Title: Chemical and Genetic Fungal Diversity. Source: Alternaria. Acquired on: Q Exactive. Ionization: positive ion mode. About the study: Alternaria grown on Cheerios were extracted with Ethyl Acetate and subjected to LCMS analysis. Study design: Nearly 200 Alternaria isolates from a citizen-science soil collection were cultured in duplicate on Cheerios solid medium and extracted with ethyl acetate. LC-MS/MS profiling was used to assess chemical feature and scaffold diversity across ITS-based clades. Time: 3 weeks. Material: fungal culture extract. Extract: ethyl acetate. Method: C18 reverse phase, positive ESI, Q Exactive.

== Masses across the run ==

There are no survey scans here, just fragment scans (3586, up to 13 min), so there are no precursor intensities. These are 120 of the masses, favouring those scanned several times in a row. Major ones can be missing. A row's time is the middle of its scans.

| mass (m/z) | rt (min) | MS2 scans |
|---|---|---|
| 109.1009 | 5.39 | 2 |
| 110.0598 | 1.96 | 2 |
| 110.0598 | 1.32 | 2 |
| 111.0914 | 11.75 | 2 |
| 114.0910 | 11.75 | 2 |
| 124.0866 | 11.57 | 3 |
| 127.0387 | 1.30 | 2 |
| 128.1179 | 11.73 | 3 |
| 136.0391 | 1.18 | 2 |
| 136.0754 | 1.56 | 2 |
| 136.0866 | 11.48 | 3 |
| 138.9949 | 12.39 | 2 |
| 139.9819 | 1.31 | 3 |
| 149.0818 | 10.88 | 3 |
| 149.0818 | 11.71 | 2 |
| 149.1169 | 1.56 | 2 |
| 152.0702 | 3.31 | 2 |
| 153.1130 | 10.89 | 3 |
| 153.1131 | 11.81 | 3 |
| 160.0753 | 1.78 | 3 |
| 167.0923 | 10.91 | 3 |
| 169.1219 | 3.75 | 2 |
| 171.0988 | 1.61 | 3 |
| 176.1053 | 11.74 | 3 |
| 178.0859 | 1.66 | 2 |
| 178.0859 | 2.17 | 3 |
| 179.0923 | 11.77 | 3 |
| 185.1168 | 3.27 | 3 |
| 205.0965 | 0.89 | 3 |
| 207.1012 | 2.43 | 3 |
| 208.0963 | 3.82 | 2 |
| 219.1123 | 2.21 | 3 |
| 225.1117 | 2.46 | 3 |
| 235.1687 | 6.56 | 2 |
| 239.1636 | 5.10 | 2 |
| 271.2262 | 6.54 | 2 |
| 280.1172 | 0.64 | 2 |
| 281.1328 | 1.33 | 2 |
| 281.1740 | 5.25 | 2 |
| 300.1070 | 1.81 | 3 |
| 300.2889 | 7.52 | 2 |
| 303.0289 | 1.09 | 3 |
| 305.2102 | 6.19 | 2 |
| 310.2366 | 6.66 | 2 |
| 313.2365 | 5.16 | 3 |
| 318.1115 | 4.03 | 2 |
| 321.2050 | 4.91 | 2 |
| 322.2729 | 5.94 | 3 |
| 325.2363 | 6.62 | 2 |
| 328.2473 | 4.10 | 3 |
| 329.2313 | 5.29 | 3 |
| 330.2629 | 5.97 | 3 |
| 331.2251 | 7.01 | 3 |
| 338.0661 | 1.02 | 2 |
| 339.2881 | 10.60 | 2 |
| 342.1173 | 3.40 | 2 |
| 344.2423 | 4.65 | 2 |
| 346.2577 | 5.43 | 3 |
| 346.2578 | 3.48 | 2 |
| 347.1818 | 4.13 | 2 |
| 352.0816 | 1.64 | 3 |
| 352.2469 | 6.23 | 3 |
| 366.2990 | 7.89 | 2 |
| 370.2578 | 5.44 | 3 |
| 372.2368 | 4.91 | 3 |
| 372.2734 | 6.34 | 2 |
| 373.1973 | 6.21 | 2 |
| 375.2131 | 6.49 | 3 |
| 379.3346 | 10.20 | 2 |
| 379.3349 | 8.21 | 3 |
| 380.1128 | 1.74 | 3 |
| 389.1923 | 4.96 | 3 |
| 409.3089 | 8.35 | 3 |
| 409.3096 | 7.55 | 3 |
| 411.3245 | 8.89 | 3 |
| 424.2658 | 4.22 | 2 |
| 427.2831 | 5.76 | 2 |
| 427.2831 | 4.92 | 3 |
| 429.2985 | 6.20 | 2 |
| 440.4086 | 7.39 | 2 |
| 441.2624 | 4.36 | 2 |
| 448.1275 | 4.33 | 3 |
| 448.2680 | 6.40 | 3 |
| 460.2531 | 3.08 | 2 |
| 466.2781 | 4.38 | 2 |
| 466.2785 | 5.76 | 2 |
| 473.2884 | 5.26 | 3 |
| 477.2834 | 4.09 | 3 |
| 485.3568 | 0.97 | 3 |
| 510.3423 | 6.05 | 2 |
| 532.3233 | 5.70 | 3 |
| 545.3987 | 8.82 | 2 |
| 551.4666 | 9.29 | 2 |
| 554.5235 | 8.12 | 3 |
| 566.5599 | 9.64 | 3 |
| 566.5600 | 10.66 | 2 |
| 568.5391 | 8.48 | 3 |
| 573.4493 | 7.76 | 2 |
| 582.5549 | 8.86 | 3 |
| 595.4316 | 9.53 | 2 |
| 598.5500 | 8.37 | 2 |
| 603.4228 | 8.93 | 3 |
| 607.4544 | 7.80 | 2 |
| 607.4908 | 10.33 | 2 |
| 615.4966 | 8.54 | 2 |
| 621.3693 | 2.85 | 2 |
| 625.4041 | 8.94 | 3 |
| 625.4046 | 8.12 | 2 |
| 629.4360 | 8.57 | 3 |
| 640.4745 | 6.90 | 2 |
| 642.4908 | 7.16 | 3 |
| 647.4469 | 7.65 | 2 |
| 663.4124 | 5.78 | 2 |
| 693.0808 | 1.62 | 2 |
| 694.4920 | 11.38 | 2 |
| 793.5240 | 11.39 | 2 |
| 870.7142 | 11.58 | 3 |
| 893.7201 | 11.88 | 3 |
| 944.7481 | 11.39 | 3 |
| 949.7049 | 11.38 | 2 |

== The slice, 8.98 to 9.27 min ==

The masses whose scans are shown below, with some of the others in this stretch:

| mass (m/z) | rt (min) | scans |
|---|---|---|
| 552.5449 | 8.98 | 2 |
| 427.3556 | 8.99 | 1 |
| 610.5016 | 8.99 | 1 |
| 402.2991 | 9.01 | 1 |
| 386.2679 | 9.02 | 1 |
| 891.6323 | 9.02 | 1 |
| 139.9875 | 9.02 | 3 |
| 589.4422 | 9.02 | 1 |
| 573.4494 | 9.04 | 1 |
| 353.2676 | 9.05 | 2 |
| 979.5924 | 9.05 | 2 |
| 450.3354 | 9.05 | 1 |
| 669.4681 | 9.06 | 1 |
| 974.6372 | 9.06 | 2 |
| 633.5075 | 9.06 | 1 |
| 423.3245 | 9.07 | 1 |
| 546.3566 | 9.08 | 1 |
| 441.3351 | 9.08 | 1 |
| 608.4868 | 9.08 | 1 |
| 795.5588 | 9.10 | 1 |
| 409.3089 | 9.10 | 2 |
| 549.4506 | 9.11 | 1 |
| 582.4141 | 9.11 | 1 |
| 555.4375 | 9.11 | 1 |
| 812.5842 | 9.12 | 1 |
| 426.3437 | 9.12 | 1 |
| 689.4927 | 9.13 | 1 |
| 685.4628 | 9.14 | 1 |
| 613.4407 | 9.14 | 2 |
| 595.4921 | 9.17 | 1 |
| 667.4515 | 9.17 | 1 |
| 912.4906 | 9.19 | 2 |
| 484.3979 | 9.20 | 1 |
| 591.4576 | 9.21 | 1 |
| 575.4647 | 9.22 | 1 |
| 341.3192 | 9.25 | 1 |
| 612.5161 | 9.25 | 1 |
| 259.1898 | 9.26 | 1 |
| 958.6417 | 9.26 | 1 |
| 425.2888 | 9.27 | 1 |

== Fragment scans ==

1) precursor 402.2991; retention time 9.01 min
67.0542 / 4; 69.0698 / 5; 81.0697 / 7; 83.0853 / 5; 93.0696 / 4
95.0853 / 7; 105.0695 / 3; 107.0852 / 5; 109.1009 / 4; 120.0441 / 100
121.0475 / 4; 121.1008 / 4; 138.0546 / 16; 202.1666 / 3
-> C25H40NO3+; most likely C25H39NO3 as [M+H]+. No structure assigned. Estimated probability 0.97.
Assigned peaks: 69.0698 C5H9+; 81.0697 C6H9+; 83.0853 C6H11+; 95.0853 C7H11+; 107.0852 C8H11+; 109.1009 C8H13+; 120.0441 C7H6NO+; 138.0546 C7H8NO2+

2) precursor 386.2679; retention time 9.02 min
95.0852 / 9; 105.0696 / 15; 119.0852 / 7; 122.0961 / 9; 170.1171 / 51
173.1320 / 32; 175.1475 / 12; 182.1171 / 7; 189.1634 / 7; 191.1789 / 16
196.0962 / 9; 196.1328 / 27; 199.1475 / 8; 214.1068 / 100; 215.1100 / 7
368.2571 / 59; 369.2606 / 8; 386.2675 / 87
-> C24H36NO3+; most likely C24H35NO3 as [M+H]+. No structure assigned. Estimated probability 0.91.
Assigned peaks: 95.0852 C7H11+; 105.0696 C8H9+; 119.0852 C9H11+; 122.0961 C8H12N+; 170.1171 C9H16NO2+; 173.1320 C13H17+; 175.1475 C13H19+; 182.1171 C10H16NO2+; 189.1634 C14H21+ loss of C10H15NO3; 191.1789 C14H23+ loss of C10H13NO3; 196.0962 C10H14NO3+ loss of C14H22; 196.1328 C11H18NO2+ loss of C13H18O; 199.1475 C15H19+ loss of C9H17NO3; 368.2571 C24H34NO2+ loss of H2O; 386.2675 C24H36NO3+ (precursor)

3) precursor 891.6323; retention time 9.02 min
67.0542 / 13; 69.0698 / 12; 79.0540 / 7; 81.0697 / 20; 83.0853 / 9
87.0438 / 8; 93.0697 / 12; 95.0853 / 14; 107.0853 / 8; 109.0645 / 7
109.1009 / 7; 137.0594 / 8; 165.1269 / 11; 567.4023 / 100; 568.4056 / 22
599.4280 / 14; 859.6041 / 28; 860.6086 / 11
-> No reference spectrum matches. Formula: undetermined. Low-mass fragments fit 165.1269 C11H17O+, 137.0594 C8H9O2+, 109.1009 C8H13+, 109.0645 C7H9O+, 107.0853 C8H11+, 95.0853 C7H11+, 93.0697 C7H9+, 87.0438 C4H7O2+, 83.0853 C6H11+, 81.0697 C6H9+, 79.0540 C6H7+, 69.0698 C5H9+, 67.0542 C5H7+.

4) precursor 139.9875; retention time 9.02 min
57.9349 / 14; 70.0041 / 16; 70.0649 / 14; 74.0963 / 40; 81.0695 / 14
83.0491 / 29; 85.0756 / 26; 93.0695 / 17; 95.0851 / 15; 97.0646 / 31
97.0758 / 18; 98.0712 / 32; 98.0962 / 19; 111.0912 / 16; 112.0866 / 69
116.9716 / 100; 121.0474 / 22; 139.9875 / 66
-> Likely inorganic or metal-containing ion. A better scan would help confirm this. Estimated probability 0.78.

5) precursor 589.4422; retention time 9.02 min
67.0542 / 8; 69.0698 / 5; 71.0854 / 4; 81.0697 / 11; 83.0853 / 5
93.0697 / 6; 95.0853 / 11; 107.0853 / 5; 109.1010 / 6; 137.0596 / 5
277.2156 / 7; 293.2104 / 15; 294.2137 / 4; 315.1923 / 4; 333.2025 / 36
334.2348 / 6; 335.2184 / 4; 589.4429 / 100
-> Ion formula C36H61O6+; adduct and structure open. A better scan would help confirm this. Estimated probability 0.94.
Assigned peaks: 67.0542 C5H7+; 69.0698 C5H9+; 71.0854 C5H11+; 81.0697 C6H9+; 83.0853 C6H11+; 93.0697 C7H9+; 95.0853 C7H11+; 107.0853 C8H11+; 109.1010 C8H13+; 137.0596 C8H9O2+; 277.2156 C18H29O2+; 293.2104 C18H29O3+; 589.4429 C36H61O6+ (precursor)

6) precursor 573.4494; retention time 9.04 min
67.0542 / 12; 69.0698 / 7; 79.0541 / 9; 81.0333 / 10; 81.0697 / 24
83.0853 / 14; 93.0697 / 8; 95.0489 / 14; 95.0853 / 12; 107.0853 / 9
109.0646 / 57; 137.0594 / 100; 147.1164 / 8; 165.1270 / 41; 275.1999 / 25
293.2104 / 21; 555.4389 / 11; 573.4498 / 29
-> Ion formula probably C36H61O5+. Estimated probability 0.77.
Assigned peaks: 67.0542 C5H7+; 69.0698 C5H9+; 79.0541 C6H7+; 81.0333 C5H5O+; 81.0697 C6H9+; 83.0853 C6H11+; 93.0697 C7H9+; 95.0489 C6H7O+; 95.0853 C7H11+; 107.0853 C8H11+; 109.0646 C7H9O+; 137.0594 C8H9O2+; 147.1164 C11H15+; 165.1270 C11H17O+; 275.1999 C18H27O2+; 293.2104 C18H29O3+; 555.4389 C36H59O4+ loss of H2O; 573.4498 C36H61O5+ (precursor)

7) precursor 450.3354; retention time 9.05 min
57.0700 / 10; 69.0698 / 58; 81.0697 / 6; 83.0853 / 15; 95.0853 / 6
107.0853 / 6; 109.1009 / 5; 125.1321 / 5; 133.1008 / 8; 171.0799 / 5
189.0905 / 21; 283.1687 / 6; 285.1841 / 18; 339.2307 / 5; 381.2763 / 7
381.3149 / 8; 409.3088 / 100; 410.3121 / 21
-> Ion formula probably C30H44NO2+. This ion alone may not settle the call. Estimated probability 0.70.
Assigned peaks: 57.0700 C4H9+; 69.0698 C5H9+; 81.0697 C6H9+; 83.0853 C6H11+; 95.0853 C7H11+; 107.0853 C8H11+; 109.1009 C8H13+; 125.1321 C9H17+; 171.0799 C12H11O+; 189.0905 C12H13O2+; 283.1687 C19H23O2+ loss of C11H21N; 285.1841 C19H25O2+ loss of C11H19N; 339.2307 C23H31O2+ loss of C7H13N; 381.3149 C27H41O+ loss of C3H3NO; 409.3088 C28H41O2+ loss of C2H3N

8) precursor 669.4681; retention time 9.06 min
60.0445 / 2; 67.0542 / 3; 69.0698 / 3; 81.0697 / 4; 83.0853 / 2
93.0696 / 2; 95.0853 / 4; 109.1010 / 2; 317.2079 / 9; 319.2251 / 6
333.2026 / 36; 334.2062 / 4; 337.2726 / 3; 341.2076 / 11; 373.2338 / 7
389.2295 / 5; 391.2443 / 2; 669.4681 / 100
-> Ion formula probably C39H66NaO7+.
Assigned peaks: 67.0542 C5H7+; 69.0698 C5H9+; 81.0697 C6H9+; 83.0853 C6H11+; 93.0696 C7H9+; 95.0853 C7H11+; 109.1010 C8H13+; 317.2079 C18H30NaO3+; 319.2251 C20H31O3+; 333.2026 C18H30NaO4+; 337.2726 C21H37O3+; 341.2076 C20H30NaO3+; 373.2338 C21H34NaO4+; 389.2295 C21H34NaO5+; 391.2443 C21H36NaO5+; 669.4681 C39H66NaO7+ (precursor)

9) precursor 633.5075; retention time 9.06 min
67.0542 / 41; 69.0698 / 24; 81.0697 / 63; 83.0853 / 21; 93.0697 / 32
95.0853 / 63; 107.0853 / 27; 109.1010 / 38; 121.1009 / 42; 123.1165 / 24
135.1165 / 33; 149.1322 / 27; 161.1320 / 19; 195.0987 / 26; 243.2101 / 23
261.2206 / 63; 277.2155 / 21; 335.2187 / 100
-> Ion formula probably C39H69O6+. Estimated probability 0.79.
Assigned peaks: 67.0542 C5H7+; 69.0698 C5H9+; 81.0697 C6H9+; 83.0853 C6H11+; 93.0697 C7H9+; 95.0853 C7H11+; 107.0853 C8H11+; 109.1010 C8H13+; 123.1165 C9H15+; 135.1165 C10H15+; 149.1322 C11H17+; 161.1320 C12H17+; 243.2101 C18H27+; 261.2206 C18H29O+; 277.2155 C18H29O2+

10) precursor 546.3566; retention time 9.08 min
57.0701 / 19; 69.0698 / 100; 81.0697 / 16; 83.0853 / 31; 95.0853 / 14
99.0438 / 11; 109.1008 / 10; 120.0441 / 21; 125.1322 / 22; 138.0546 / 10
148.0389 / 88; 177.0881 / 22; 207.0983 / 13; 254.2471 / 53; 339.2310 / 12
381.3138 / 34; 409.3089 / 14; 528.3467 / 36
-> Precursor ion composition C35H48NO4+; no structure assigned.
Assigned peaks: 57.0701 C4H9+; 69.0698 C5H9+; 81.0697 C6H9+; 83.0853 C6H11+; 95.0853 C7H11+; 99.0438 C5H7O2+; 109.1008 C8H13+; 120.0441 C7H6NO+; 125.1322 C9H17+; 138.0546 C7H8NO2+; 148.0389 C8H6NO2+; 254.2471 C16H32NO+; 339.2310 C23H31O2+; 381.3138 C27H41O+ loss of C8H7NO3; 409.3089 C28H41O2+ loss of C7H7NO2; 528.3467 C35H46NO3+ loss of H2O

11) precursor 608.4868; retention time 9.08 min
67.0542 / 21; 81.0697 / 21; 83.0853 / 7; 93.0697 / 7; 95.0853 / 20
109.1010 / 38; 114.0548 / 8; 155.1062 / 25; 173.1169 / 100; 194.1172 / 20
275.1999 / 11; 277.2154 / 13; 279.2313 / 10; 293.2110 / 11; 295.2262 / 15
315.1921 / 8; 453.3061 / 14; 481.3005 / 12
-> Ion formula probably C36H66NO6+. This ion alone may not settle the call. Estimated probability 0.61.
Assigned peaks: 67.0542 C5H7+; 81.0697 C6H9+; 83.0853 C6H11+; 93.0697 C7H9+; 95.0853 C7H11+; 109.1010 C8H13+; 155.1062 C9H15O2+; 173.1169 C9H17O3+; 194.1172 C11H16NO2+; 275.1999 C18H27O2+; 277.2154 C18H29O2+; 279.2313 C18H31O2+; 293.2110 C18H29O3+; 295.2262 C18H31O3+; 453.3061 C25H43NO6+•

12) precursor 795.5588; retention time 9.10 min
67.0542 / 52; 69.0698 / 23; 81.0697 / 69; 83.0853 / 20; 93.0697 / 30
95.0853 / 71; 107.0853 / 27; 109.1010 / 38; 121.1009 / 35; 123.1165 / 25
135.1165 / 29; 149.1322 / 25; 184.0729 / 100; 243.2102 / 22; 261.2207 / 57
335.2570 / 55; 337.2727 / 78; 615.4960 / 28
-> Ion formula probably C42H81N2NaO8P+. This ion alone may not settle the call. Estimated probability 0.80.
Assigned peaks: 67.0542 C5H7+; 69.0698 C5H9+; 81.0697 C6H9+; 83.0853 C6H11+; 93.0697 C7H9+; 95.0853 C7H11+; 107.0853 C8H11+; 109.1010 C8H13+; 123.1165 C9H15+; 135.1165 C10H15+; 149.1322 C11H17+; 243.2102 C18H27+; 261.2207 C18H29O+

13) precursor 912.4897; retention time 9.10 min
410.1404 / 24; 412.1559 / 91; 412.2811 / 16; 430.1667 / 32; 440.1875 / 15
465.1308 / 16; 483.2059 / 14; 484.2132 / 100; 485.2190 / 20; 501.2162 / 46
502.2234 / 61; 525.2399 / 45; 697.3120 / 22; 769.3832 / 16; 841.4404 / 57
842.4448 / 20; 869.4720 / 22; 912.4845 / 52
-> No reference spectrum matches. Formula: undetermined.

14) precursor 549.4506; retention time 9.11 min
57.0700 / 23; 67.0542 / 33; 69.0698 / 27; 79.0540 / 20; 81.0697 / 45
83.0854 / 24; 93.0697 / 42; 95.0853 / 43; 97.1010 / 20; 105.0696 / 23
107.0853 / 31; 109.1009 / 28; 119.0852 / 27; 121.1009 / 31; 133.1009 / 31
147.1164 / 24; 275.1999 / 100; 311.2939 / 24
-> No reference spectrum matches. Formula candidates: C34H61O5+ 0.77. Assuming C34H61O5+: peaks explained: 311.2939 C20H39O2+, 275.1999 C18H27O2+, 147.1164 C11H15+, 119.0852 C9H11+, 109.1009 C8H13+, 107.0853 C8H11+, 105.0696 C8H9+, 97.1010 C7H13+, 95.0853 C7H11+, 93.0697 C7H9+, 83.0854 C6H11+, 81.0697 C6H9+, 79.0540 C6H7+, 69.0698 C5H9+, 67.0542 C5H7+, 57.0700 C4H9+.

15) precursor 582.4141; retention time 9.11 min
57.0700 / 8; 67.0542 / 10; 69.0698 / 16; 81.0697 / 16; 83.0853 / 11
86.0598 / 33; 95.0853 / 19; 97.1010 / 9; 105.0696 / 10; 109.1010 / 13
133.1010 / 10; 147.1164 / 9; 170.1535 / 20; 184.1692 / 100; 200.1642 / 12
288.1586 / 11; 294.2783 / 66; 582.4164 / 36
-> Ion formula probably C36H56NO5+. Estimated probability 0.59.
Assigned peaks: 57.0700 C4H9+; 67.0542 C5H7+; 69.0698 C5H9+; 81.0697 C6H9+; 83.0853 C6H11+; 86.0598 C4H8NO+; 95.0853 C7H11+; 97.1010 C7H13+; 105.0696 C8H9+; 109.1010 C8H13+; 147.1164 C11H15+; 170.1535 C10H20NO+; 184.1692 C11H22NO+; 200.1642 C11H22NO2+; 288.1586 C17H22NO3+; 294.2783 C19H36NO+; 582.4164 C36H56NO5+ (precursor)

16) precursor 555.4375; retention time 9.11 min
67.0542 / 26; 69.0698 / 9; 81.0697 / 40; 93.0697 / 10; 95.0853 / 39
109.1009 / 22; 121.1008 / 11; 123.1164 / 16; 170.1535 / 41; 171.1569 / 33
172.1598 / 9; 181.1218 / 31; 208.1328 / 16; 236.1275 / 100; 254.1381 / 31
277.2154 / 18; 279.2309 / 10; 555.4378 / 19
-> Ion formula probably C34H60NaO4+. This ion alone may not settle the call. Estimated probability 0.57.
Assigned peaks: 67.0542 C5H7+; 69.0698 C5H9+; 81.0697 C6H9+; 93.0697 C7H9+; 95.0853 C7H11+; 109.1009 C8H13+; 123.1164 C9H15+; 181.1218 C11H17O2+; 277.2154 C18H29O2+; 279.2309 C18H31O2+; 555.4378 C34H60NaO4+ (precursor)

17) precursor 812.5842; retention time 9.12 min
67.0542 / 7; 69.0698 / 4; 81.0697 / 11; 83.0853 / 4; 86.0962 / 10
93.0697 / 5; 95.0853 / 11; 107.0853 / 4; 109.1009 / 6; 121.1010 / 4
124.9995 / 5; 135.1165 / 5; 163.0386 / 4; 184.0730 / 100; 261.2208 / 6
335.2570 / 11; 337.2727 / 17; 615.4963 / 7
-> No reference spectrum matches. Formula: undetermined. Low-mass fragments fit 109.1009 C8H13+, 95.0853 C7H11+, 86.0962 C5H12N+, 81.0697 C6H9+, 67.0542 C5H7+.

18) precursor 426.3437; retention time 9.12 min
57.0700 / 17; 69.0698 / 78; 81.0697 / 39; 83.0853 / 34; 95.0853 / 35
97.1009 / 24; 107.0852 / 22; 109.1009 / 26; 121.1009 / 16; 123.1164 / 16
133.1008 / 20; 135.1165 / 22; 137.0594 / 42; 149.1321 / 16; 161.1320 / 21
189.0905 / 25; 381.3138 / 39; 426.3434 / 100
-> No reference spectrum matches. Formula: undetermined. Low-mass fragments fit 161.1320 C12H17+, 149.1321 C11H17+, 137.0594 C8H9O2+, 135.1165 C10H15+, 123.1164 C9H15+, 109.1009 C8H13+, 107.0852 C8H11+, 97.1009 C7H13+, 95.0853 C7H11+, 83.0853 C6H11+, 81.0697 C6H9+, 69.0698 C5H9+, 57.0700 C4H9+.

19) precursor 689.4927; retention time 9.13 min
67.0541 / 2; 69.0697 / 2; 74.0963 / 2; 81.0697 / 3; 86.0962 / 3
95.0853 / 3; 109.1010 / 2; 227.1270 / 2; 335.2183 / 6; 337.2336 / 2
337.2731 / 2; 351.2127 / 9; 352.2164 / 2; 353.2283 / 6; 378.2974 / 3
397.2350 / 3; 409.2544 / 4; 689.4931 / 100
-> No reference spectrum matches. Formula: undetermined. Low-mass fragments fit 109.1010 C8H13+, 95.0853 C7H11+, 86.0962 C5H12N+, 81.0697 C6H9+, 74.0963 C4H12N+, 69.0697 C5H9+, 67.0541 C5H7+. Often a marker: 86.0962 (leucine or isoleucine immonium); isomers are possible.

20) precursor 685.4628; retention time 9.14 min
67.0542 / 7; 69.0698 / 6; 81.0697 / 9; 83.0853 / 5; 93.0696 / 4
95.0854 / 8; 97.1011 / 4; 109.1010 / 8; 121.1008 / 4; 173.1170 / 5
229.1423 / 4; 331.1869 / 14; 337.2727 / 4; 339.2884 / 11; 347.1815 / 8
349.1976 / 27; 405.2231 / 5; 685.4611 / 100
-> C39H66NaO8+; most likely C39H66O8 as [M+Na]+. No structure assigned. This ion alone may not settle the call. Estimated probability 0.73.
Assigned peaks: 67.0542 C5H7+; 69.0698 C5H9+; 81.0697 C6H9+; 83.0853 C6H11+; 93.0696 C7H9+; 95.0854 C7H11+; 97.1011 C7H13+; 109.1010 C8H13+; 173.1170 C9H17O3+; 229.1423 C12H21O4+; 331.1869 C18H28NaO4+; 337.2727 C21H37O3+; 339.2884 C21H39O3+; 347.1815 C18H28NaO5+; 349.1976 C18H30NaO5+; 405.2231 C21H34NaO6+; 685.4611 C39H66NaO8+ (precursor)

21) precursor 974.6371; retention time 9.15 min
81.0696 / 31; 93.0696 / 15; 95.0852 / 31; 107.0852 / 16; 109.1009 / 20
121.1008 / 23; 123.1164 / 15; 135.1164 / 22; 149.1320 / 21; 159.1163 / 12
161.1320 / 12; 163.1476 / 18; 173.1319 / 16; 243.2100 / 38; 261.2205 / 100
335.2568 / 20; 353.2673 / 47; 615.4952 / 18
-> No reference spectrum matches. Formula: undetermined. Low-mass fragments fit 173.1319 C13H17+, 163.1476 C12H19+, 161.1320 C12H17+, 159.1163 C12H15+, 149.1320 C11H17+, 135.1164 C10H15+, 123.1164 C9H15+, 109.1009 C8H13+, 107.0852 C8H11+, 95.0852 C7H11+, 93.0696 C7H9+, 81.0696 C6H9+.

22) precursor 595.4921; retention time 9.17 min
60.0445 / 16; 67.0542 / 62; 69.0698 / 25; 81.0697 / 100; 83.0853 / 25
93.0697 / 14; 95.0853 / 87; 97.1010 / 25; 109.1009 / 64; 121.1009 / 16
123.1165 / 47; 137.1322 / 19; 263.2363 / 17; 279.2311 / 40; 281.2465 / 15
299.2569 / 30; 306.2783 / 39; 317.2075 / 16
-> Ion formula probably C36H67O6+. Estimated probability 0.81.
Assigned peaks: 67.0542 C5H7+; 69.0698 C5H9+; 81.0697 C6H9+; 83.0853 C6H11+; 93.0697 C7H9+; 95.0853 C7H11+; 97.1010 C7H13+; 109.1009 C8H13+; 123.1165 C9H15+; 137.1322 C10H17+; 263.2363 C18H31O+; 279.2311 C18H31O2+; 281.2465 C18H33O2+; 299.2569 C18H35O3+

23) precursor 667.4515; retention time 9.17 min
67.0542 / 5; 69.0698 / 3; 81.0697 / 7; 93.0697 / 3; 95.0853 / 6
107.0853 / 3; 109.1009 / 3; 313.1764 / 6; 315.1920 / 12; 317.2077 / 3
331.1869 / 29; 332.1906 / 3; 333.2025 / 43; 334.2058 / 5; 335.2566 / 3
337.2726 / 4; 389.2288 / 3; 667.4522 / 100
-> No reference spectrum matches. Formula: undetermined. Low-mass fragments fit 109.1009 C8H13+, 107.0853 C8H11+, 95.0853 C7H11+, 93.0697 C7H9+, 81.0697 C6H9+, 69.0698 C5H9+, 67.0542 C5H7+.

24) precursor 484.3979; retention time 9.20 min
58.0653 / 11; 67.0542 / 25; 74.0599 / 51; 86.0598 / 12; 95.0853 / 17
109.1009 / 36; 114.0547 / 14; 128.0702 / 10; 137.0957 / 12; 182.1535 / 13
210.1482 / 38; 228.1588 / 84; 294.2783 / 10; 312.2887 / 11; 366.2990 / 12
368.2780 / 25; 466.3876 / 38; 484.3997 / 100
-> C28H54NO5+; most likely C28H53NO5 as [M+H]+. No structure assigned. Estimated probability 0.83.
Assigned peaks: 58.0653 C3H8N+; 67.0542 C5H7+; 74.0599 C3H8NO+; 86.0598 C4H8NO+; 95.0853 C7H11+; 109.1009 C8H13+; 114.0547 C5H8NO2+; 128.0702 C6H10NO2+; 137.0957 C9H13O+; 182.1535 C11H20NO+; 210.1482 C12H20NO2+; 228.1588 C12H22NO3+; 294.2783 C19H36NO+ loss of C9H18O4; 312.2887 C19H38NO2+ loss of C9H16O3; 366.2990 C22H40NO3+ loss of C6H14O2; 368.2780 C21H38NO4+ loss of C7H16O; 466.3876 C28H52NO4+ loss of H2O; 484.3997 C28H54NO5+ (precursor)

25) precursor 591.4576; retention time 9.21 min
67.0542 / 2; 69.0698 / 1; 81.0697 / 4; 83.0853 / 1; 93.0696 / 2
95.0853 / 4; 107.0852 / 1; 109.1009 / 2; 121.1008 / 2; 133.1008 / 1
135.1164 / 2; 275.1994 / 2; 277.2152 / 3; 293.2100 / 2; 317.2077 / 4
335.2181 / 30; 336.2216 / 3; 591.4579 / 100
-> C34H64NaO6+; most likely C34H64O6 as [M+Na]+. No structure assigned. This ion alone may not settle the call. Estimated probability 0.91.
Assigned peaks: 67.0542 C5H7+; 69.0698 C5H9+; 81.0697 C6H9+; 83.0853 C6H11+; 93.0696 C7H9+; 95.0853 C7H11+; 107.0852 C8H11+; 109.1009 C8H13+; 135.1164 C10H15+; 275.1994 C18H27O2+; 277.2152 C18H29O2+; 293.2100 C18H29O3+; 317.2077 C18H30NaO3+; 335.2181 C18H32NaO4+; 591.4579 C34H64NaO6+ (precursor)

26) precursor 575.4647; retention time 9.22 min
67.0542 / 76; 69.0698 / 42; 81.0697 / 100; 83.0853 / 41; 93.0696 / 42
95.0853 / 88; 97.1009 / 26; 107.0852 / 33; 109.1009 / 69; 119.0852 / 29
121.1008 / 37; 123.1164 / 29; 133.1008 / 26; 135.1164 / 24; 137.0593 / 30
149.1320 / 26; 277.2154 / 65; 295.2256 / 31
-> Ion formula probably C36H63O5+.
Assigned peaks: 67.0542 C5H7+; 69.0698 C5H9+; 81.0697 C6H9+; 83.0853 C6H11+; 93.0696 C7H9+; 95.0853 C7H11+; 97.1009 C7H13+; 107.0852 C8H11+; 109.1009 C8H13+; 119.0852 C9H11+; 123.1164 C9H15+; 135.1164 C10H15+; 137.0593 C8H9O2+; 149.1320 C11H17+; 277.2154 C18H29O2+; 295.2256 C18H31O3+

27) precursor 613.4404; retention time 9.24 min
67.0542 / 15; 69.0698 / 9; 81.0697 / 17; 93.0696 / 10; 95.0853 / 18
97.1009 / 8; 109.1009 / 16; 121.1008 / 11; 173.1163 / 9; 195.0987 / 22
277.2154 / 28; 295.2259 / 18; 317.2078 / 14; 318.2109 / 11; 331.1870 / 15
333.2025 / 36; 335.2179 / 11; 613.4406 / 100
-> Elutes with scan 25, and the two masses fit one molecule, C34H64O6, as [M+Na]+ there and [M+2Na-H]+ here. Going by this scan only: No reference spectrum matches. Formula: undetermined. Low-mass fragments fit 173.1163 C9H17O3+, 109.1009 C8H13+, 97.1009 C7H13+, 95.0853 C7H11+, 93.0696 C7H9+, 81.0697 C6H9+, 69.0698 C5H9+, 67.0542 C5H7+.

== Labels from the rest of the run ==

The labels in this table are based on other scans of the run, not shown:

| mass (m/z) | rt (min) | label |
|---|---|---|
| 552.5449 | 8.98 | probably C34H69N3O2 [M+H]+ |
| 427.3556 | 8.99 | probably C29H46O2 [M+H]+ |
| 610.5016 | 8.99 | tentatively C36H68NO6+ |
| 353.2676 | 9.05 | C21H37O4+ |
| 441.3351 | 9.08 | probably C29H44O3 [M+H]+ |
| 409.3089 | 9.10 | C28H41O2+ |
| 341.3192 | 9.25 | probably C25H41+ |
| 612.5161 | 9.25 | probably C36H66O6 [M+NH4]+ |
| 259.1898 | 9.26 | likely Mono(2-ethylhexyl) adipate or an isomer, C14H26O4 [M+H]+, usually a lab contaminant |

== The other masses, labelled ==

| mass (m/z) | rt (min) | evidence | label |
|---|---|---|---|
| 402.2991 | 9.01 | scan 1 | probably C25H39NO3 [M+H]+ |
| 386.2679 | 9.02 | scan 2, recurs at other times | probably C24H35NO3 [M+H]+ (perhaps background, or a peak's tail) |
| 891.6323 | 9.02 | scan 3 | unknown |
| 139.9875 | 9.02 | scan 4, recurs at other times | probably an inorganic or metal-containing ion (perhaps background, or a peak's tail) |
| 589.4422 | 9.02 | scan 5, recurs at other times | probably C36H61O6+ (perhaps background, or a peak's tail) |
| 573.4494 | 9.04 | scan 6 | tentatively C36H61O5+ |
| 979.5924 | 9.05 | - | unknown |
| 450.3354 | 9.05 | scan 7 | tentatively C30H44NO2+ |
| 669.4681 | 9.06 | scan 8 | tentatively C39H66NaO7+ |
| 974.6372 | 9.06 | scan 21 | unknown |
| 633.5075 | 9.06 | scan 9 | tentatively C39H69O6+ |
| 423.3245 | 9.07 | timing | probably [M+H-H2O]+ of the molecule that gives 441.3351 (C29H44O3) |
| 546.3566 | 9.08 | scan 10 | C35H48NO4+ |
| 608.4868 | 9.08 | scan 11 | tentatively C36H66NO6+ |
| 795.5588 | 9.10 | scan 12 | tentatively C42H81N2NaO8P+ |
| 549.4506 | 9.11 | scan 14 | unknown |
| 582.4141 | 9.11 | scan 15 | tentatively C36H56NO5+ |
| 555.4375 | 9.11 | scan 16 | tentatively C34H60NaO4+ |
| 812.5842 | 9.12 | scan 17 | unknown |
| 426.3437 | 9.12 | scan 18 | unknown |
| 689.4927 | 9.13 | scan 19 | unknown |
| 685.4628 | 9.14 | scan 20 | probably C39H66O8 [M+Na]+ |
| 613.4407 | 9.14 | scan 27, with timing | probably [M+2Na-H]+ of the molecule that gives 591.4576 (C34H64O6) |
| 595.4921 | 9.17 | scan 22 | tentatively C36H67O6+ |
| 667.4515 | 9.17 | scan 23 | unknown |
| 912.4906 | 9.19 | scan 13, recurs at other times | unknown (perhaps background, or a peak's tail) |
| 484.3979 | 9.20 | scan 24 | probably C28H53NO5 [M+H]+ |
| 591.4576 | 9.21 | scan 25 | probably C34H64O6 [M+Na]+ |
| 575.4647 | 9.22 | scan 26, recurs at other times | tentatively C36H63O5+ (perhaps background, or a peak's tail) |
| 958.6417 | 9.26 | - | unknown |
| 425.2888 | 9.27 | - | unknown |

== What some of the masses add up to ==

- At 9.08 min, 2 masses probably come from one molecule, C29H44O3: 441.3351 [M+H]+ and 423.3245 [M+H-H2O]+.
- At 9.21 min, 2 masses probably come from one molecule, C34H64O6: 591.4576 [M+Na]+ and 613.4407 [M+2Na-H]+.